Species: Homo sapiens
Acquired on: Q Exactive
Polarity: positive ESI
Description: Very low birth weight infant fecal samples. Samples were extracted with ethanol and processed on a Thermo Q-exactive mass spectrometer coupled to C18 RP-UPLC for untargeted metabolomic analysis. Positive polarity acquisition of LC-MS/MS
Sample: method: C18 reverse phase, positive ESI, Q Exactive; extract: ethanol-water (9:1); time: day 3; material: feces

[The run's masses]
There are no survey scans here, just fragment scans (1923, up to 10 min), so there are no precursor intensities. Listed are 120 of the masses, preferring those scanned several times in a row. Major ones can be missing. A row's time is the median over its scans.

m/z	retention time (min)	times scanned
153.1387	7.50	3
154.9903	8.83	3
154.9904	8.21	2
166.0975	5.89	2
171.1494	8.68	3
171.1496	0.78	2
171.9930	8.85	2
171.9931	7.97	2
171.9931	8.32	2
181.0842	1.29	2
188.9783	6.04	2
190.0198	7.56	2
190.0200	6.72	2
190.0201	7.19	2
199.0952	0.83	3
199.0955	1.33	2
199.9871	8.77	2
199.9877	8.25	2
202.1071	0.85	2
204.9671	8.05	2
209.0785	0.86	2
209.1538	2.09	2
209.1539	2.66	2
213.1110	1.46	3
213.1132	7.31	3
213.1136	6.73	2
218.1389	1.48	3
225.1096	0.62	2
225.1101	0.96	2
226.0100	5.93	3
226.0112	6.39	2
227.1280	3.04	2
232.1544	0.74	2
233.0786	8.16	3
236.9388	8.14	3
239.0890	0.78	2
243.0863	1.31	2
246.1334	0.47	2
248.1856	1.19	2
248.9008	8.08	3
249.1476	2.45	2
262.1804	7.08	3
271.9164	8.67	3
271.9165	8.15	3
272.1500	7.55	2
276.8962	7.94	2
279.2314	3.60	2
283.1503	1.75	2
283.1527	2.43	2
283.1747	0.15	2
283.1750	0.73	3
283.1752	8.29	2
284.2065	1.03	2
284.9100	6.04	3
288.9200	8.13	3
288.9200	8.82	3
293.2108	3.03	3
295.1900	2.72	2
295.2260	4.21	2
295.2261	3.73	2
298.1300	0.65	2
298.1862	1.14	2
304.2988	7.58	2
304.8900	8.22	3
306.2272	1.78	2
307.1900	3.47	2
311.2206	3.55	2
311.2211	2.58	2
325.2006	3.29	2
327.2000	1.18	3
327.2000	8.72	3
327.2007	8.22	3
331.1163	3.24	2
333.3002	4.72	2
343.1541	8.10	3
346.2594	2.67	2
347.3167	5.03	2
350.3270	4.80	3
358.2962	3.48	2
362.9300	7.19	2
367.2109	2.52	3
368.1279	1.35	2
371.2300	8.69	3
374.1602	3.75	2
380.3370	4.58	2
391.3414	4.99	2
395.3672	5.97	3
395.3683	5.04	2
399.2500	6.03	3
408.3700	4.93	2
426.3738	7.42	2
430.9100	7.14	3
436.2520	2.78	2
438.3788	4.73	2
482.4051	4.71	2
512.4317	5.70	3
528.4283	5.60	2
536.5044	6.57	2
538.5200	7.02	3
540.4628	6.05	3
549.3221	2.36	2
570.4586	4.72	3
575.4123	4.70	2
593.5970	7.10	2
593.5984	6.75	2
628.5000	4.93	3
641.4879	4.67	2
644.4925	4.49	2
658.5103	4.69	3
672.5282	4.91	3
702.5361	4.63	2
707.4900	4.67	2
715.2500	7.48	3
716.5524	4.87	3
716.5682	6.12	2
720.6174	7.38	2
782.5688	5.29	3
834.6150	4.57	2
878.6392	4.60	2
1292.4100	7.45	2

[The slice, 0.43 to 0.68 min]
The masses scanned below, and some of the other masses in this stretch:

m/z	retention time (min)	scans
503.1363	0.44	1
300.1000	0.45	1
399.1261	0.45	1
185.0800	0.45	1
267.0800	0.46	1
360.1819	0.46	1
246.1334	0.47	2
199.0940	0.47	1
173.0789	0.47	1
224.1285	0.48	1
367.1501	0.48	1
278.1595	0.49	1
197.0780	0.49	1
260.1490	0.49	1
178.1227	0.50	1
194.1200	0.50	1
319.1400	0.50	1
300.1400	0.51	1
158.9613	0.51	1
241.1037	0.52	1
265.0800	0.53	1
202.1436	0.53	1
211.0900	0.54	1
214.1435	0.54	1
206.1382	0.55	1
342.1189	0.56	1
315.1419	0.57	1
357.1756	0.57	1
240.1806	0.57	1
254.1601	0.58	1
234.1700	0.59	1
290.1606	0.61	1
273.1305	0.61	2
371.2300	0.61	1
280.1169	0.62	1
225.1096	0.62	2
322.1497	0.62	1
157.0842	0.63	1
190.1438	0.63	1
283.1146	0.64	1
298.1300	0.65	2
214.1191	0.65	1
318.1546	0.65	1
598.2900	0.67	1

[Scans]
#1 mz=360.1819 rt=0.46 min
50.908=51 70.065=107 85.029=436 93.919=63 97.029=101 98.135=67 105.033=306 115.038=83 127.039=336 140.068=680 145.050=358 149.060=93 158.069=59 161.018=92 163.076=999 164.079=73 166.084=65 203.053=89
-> Best ion formula, uncertain: C20H26NO5+. This scan alone may not settle the call.
Assigned peaks:
- m/z 163.076 C10H11O2+
- m/z 149.060 C9H9O2+
- m/z 145.050 C6H9O4+
- m/z 127.039 C6H7O3+
- m/z 105.033 C7H5O+
- m/z 97.029 C5H5O2+
- m/z 85.029 C4H5O2+
- m/z 70.065 C4H8N+

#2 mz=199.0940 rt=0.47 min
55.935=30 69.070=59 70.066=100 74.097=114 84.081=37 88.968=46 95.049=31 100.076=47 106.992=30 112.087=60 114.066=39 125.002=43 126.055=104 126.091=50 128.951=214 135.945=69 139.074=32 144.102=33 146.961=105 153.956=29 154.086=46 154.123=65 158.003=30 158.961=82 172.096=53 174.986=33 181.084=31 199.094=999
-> Mass differences fit H2O to 181.084, C2H4O2 to 139.074. By mass alone: 70.066 C4H8N+, 69.070 C5H9+. Possible markers: 70.066 (proline immonium).

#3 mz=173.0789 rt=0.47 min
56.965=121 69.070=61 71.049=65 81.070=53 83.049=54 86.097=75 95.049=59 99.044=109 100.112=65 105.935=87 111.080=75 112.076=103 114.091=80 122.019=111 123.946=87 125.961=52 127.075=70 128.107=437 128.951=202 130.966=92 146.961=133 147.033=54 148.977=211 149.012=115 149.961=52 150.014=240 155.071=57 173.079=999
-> Not annotated.

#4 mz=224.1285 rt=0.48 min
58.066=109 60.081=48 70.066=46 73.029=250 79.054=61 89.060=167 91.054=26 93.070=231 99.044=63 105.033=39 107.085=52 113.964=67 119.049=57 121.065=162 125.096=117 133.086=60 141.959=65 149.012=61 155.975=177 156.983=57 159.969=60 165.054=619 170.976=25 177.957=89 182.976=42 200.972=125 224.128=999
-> The ion is C12H18NO3+.
Assigned peaks:
- m/z 224.128 precursor
- m/z 165.054 C9H9O3+
- m/z 125.096 C8H13O+
- m/z 121.065 C8H9O+
- m/z 119.049 C8H7O+
- m/z 107.085 C8H11+
- m/z 105.033 C7H5O+
- m/z 99.044 C5H7O2+
- m/z 93.070 C7H9+
- m/z 91.054 C7H7+
- m/z 79.054 C6H7+
- m/z 73.029 C3H5O2+
- m/z 70.066 C4H8N+
- m/z 60.081 C3H10N+
- m/z 58.066 C3H8N+

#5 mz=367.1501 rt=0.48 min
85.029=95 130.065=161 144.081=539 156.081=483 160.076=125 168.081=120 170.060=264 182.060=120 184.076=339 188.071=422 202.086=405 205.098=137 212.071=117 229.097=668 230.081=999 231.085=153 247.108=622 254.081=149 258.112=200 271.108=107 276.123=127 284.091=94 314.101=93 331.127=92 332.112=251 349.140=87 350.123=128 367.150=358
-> Mass differences fit NH3 to 350.123, H2O + NH3 to 332.112, C6H10O5 to 205.098. Tentative formulas, best first: C17H23N2O7+ 0.83; C18H27N2O2S2+ 0.10. If right, neutral C17H22N2O7, [M+H]+. Under C17H23N2O7+: assigned ions: 350.123 C17H20NO7+, 349.140 C17H21N2O6+, 332.112 C17H18NO6+, 331.127 C17H19N2O5+, 314.101 C17H16NO5+, 284.091 C16H14NO4+, 276.123 C15H18NO4+, 271.108 C15H15N2O3+, 258.112 C15H16NO3+, 254.081 C15H12NO3+, 247.108 C13H15N2O3+, 230.081 C13H12NO3+, 229.097 C13H13N2O2+, 205.098 C11H13N2O2+, 202.086 C12H12NO2+, 188.071 C11H10NO2+, 184.076 C12H10NO+, 182.060 C12H8NO+, 170.060 C11H8NO+, 168.081 C12H10N+, 160.076 C10H10NO+, 156.081 C11H10N+, 144.081 C10H10N+, 130.065 C9H8N+, 85.029 C4H5O2+.

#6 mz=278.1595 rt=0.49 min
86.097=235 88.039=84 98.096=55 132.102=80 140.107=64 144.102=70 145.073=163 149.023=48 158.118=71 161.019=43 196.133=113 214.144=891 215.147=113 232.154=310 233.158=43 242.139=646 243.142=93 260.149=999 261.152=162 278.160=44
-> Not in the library, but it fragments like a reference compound (CC(C)CC(NC(C=O)C(O)C(O)C(O)CO)C(=O)O) offset by -15.9949 = -O. So [M+H]+ of C12H23NO6. The link is tentative.
Assigned peaks:
- m/z 278.160 precursor
- m/z 260.149 C12H22NO5+
- m/z 242.139 C12H20NO4+
- m/z 232.154 C11H22NO4+
- m/z 214.144 C11H20NO3+
- m/z 196.133 C11H18NO2+
- m/z 158.118 C8H16NO2+
- m/z 140.107 C8H14NO+
- m/z 132.102 C6H14NO2+
- m/z 86.097 C5H12N+

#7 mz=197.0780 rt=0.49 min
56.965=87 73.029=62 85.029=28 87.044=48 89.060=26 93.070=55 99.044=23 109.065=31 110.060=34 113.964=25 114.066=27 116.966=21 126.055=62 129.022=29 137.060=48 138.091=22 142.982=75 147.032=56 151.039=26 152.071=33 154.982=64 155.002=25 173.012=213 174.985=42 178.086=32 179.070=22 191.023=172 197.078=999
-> Best ion formula, uncertain: C8H14NaO4+. This scan alone may not settle the call.

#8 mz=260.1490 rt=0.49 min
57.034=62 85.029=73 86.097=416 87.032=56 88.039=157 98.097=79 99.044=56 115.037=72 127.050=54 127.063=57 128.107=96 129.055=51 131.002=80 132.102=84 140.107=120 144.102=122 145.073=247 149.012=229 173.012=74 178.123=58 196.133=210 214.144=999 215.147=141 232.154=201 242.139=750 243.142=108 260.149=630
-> Appears at about the same time as scan 6, and together they fit one molecule, C12H23NO6, as [M+H]+ there and [M+H-H2O]+ here. So this ion is probably C12H22NO5+.
Assigned peaks:
- m/z 260.149 precursor
- m/z 242.139 C12H20NO4+
- m/z 232.154 C11H22NO4+
- m/z 214.144 C11H20NO3+
- m/z 196.133 C11H18NO2+
- m/z 178.123 C11H16NO+
- m/z 144.102 C7H14NO2+
- m/z 140.107 C8H14NO+
- m/z 132.102 C6H14NO2+
- m/z 129.055 C6H9O3+
- m/z 128.107 C7H14NO+
- m/z 99.044 C5H7O2+
- m/z 98.097 C6H12N+
- m/z 88.039 C3H6NO2+
- m/z 86.097 C5H12N+
- m/z 85.029 C4H5O2+
- m/z 57.034 C3H5O+

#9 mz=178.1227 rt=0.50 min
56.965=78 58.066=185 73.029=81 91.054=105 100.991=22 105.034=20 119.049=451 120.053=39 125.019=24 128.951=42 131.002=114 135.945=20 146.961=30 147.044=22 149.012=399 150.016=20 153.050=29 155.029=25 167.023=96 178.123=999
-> Tentatively trimethyl(phenacyl)azanium, C[N+](C)(C)CC(=O)c1ccccc1 or a related isomer (C11H16NO, [M]+).

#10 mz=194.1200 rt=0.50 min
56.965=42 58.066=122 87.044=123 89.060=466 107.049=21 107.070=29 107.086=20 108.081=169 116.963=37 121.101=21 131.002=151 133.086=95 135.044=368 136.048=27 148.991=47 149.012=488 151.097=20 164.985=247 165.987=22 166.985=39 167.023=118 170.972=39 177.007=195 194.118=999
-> Ion C11H16NO2+, likely [M+H]+ of C11H15NO2; structure open.

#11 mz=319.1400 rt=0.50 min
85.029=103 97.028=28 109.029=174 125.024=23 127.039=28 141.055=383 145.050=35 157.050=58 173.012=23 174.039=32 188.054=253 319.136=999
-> By mass alone: 85.029 C4H5O2+. Tentative formulas, best first: C15H19N4O4+ 0.28.

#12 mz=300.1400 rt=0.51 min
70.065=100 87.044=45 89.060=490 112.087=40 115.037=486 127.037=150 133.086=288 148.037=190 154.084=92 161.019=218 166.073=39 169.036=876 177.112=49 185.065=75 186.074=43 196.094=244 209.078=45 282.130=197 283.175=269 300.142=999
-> Elutes with scan 6, and the two masses fit one molecule, C12H23NO6, as [M+H]+ there and [M+Na]+ here. From this scan alone: Mass differences fit H2O to 282.130. By mass alone: 89.060 C4H9O2+, 87.044 C4H7O2+, 70.065 C4H8N+. Possible markers: 89.060 (polyethylene glycol unit). Tentative formulas, best first: C12H23NNaO6+ 0.14.

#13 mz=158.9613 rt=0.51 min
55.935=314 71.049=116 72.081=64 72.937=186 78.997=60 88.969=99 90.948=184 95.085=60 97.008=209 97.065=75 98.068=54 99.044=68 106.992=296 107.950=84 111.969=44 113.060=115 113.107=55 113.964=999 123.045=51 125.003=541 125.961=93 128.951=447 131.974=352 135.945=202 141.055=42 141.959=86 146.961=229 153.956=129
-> Likely salt cluster ion.

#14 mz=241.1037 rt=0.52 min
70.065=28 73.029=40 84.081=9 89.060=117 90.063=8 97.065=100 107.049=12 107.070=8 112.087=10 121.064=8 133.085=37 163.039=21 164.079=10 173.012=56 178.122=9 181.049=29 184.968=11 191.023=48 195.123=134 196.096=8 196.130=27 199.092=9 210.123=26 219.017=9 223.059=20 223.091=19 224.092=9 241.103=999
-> By mass alone: 107.070 C4H11O3+, 89.060 C4H9O2+, 73.029 C3H5O2+. Possible markers: 89.060 (polyethylene glycol unit).

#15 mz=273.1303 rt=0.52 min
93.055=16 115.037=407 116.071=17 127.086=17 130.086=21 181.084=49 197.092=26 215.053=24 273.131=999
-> Best ion formula, uncertain: C11H22NaO6+.
Assigned peaks:
- m/z 273.131 precursor
- m/z 215.053 C7H12NaO6+
- m/z 181.084 C8H14NaO3+
- m/z 115.037 C3H8NaO3+
- m/z 93.055 C3H9O3+

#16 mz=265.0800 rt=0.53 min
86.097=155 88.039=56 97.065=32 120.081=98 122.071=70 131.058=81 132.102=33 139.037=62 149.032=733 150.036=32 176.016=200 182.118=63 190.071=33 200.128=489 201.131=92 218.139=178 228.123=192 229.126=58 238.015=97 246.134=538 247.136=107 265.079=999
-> The ion is C10H14N2NaO5+. This scan alone may not settle the call.

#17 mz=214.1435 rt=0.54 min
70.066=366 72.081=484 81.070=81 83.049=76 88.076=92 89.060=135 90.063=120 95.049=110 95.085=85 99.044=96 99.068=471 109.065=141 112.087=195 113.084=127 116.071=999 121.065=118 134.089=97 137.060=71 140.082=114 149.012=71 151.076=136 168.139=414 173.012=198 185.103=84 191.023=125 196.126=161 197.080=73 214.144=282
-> Ion C11H20NO3+, likely [M+H]+ of C11H19NO3; structure open.
Assigned peaks:
- m/z 214.144 precursor
- m/z 168.139 C10H18NO+
- m/z 151.076 C9H11O2+
- m/z 137.060 C8H9O2+
- m/z 121.065 C8H9O+
- m/z 116.071 C5H10NO2+
- m/z 109.065 C7H9O+
- m/z 99.044 C5H7O2+
- m/z 95.085 C7H11+
- m/z 95.049 C6H7O+
- m/z 88.076 C4H10NO+
- m/z 83.049 C5H7O+
- m/z 81.070 C6H9+
- m/z 72.081 C4H10N+
- m/z 70.066 C4H8N+

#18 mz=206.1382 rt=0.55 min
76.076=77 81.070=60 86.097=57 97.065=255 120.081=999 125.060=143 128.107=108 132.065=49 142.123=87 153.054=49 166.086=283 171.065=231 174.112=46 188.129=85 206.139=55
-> Ion C9H20NO4+, likely [M+H]+ of C9H19NO4; structure open. Class: Carboxylic acids and derivatives.
Candidates for C9H19NO4 [M+H]+, with the chance of each:
- CC(C)CC(NC(C)C(O)O)C(=O)O: 32%
- CCC(C)C(NC(C)C(O)O)C(=O)O: 7%
- none of these: 61%
Assigned peaks:
- m/z 206.139 precursor
- m/z 188.129 C9H18NO3+
- m/z 174.112 C8H16NO3+
- m/z 142.123 C8H16NO+
- m/z 132.065 C5H10NO3+
- m/z 128.107 C7H14NO+
- m/z 125.060 C7H9O2+
- m/z 120.081 C8H10N+
- m/z 97.065 C6H9O+
- m/z 86.097 C5H12N+
- m/z 81.070 C6H9+
- m/z 76.076 C3H10NO+

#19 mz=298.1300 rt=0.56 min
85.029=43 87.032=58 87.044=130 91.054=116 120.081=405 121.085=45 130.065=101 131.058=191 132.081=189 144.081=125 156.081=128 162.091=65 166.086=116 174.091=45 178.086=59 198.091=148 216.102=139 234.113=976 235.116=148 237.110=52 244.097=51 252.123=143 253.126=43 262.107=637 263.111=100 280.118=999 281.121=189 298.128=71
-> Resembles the [M+H]+ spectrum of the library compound (O=CC(NC(Cc1ccccc1)C(=O)O)C(O)C(O)C(O)CO, m/z 328.1391); the precursor differs by -CH2O. Likely C14H19NO6, observed as [M+H]+. The formula is firmer than the structure.
Assigned peaks:
- m/z 298.128 precursor
- m/z 280.118 C14H18NO5+
- m/z 262.107 C14H16NO4+
- m/z 252.123 C13H18NO4+
- m/z 244.097 C14H14NO3+
- m/z 234.113 C13H16NO3+
- m/z 216.102 C13H14NO2+
- m/z 198.091 C13H12NO+
- m/z 178.086 C10H12NO2+
- m/z 174.091 C11H12NO+
- m/z 166.086 C9H12NO2+
- m/z 162.091 C10H12NO+
- m/z 156.081 C11H10N+
- m/z 144.081 C10H10N+
- m/z 132.081 C9H10N+
- m/z 130.065 C9H8N+
- m/z 120.081 C8H10N+
- m/z 91.054 C7H7+
- m/z 87.044 C4H7O2+
- m/z 85.029 C4H5O2+

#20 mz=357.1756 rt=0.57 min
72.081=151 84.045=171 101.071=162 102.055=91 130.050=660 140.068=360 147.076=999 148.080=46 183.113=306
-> Ion C15H25N4O6+, likely [M+H]+ of C15H24N4O6; structure open.
Candidates, with the chance of each:
- CC(C)C(NC(=O)C1CCC(=O)N1)C(=O)NC(CCC(N)=O)C(=O)O as [M+H]+ (in silico): 15%
- Glu-Val-Gln, CC(C)C(NC(=O)C(N)CCC(=O)O)C(=O)NC(CCC(N)=O)C(=O)O as [M+H-H2O]+: 8%
- none of these: 77%
Assigned peaks:
- m/z 183.113 C9H15N2O2+
- m/z 147.076 C5H11N2O3+
- m/z 130.050 C5H8NO3+
- m/z 102.055 C4H8NO2+
- m/z 101.071 C4H9N2O+
- m/z 84.045 C4H6NO+
- m/z 72.081 C4H10N+

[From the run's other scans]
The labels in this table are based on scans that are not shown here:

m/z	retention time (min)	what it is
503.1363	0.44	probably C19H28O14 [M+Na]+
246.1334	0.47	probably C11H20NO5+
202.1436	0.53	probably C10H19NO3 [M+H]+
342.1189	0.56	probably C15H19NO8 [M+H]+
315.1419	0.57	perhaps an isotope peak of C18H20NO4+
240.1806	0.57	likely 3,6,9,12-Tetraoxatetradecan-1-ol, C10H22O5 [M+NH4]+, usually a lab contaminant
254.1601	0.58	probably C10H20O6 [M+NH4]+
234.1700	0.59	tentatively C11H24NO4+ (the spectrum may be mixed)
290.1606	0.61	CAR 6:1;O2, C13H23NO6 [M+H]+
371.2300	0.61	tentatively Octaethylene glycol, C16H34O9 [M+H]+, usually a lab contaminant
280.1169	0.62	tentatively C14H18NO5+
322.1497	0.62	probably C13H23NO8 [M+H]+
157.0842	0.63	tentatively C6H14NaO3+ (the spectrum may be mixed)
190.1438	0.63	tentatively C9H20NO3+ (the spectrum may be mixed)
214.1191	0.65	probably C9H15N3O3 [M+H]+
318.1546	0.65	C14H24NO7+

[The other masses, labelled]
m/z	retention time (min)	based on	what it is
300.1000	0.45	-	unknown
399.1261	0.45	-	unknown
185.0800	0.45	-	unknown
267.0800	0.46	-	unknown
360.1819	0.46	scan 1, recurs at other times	tentatively C20H26NO5+ (perhaps background, or a peak's tail)
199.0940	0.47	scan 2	unknown
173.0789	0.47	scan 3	unknown
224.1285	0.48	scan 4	C12H18NO3+
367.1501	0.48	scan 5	unknown
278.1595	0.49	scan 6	probably C12H23NO6 [M+H]+
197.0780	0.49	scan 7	tentatively C8H14NaO4+
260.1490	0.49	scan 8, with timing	probably [M+H-H2O]+ of the molecule that gives 278.1595 (C12H23NO6)
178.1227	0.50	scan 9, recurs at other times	tentatively trimethyl(phenacyl)azanium or an isomer, C11H16NO [M]+ (perhaps background, or a peak's tail)
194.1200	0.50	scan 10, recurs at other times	probably C11H15NO2 [M+H]+ (perhaps background, or a peak's tail)
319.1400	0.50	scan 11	unknown
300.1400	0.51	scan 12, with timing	probably [M+Na]+ of the molecule that gives 278.1595 (C12H23NO6)
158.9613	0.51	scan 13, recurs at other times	probably a salt cluster ion (perhaps background, or a peak's tail)
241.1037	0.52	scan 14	unknown
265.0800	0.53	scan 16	probably C10H14N2NaO5+
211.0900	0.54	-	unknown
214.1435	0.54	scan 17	probably C11H19NO3 [M+H]+
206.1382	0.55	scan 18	probably C9H19NO4 [M+H]+
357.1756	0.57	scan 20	probably C15H24N4O6 [M+H]+
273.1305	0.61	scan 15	tentatively C11H22NaO6+
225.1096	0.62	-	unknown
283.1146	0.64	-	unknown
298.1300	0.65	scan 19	probably C14H19NO6 [M+H]+
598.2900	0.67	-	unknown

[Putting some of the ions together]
- At 0.49 min, 3 masses probably come from one molecule, C12H23NO6: 278.1595 [M+H]+, 300.1400 [M+Na]+ and 260.1490 [M+H-H2O]+.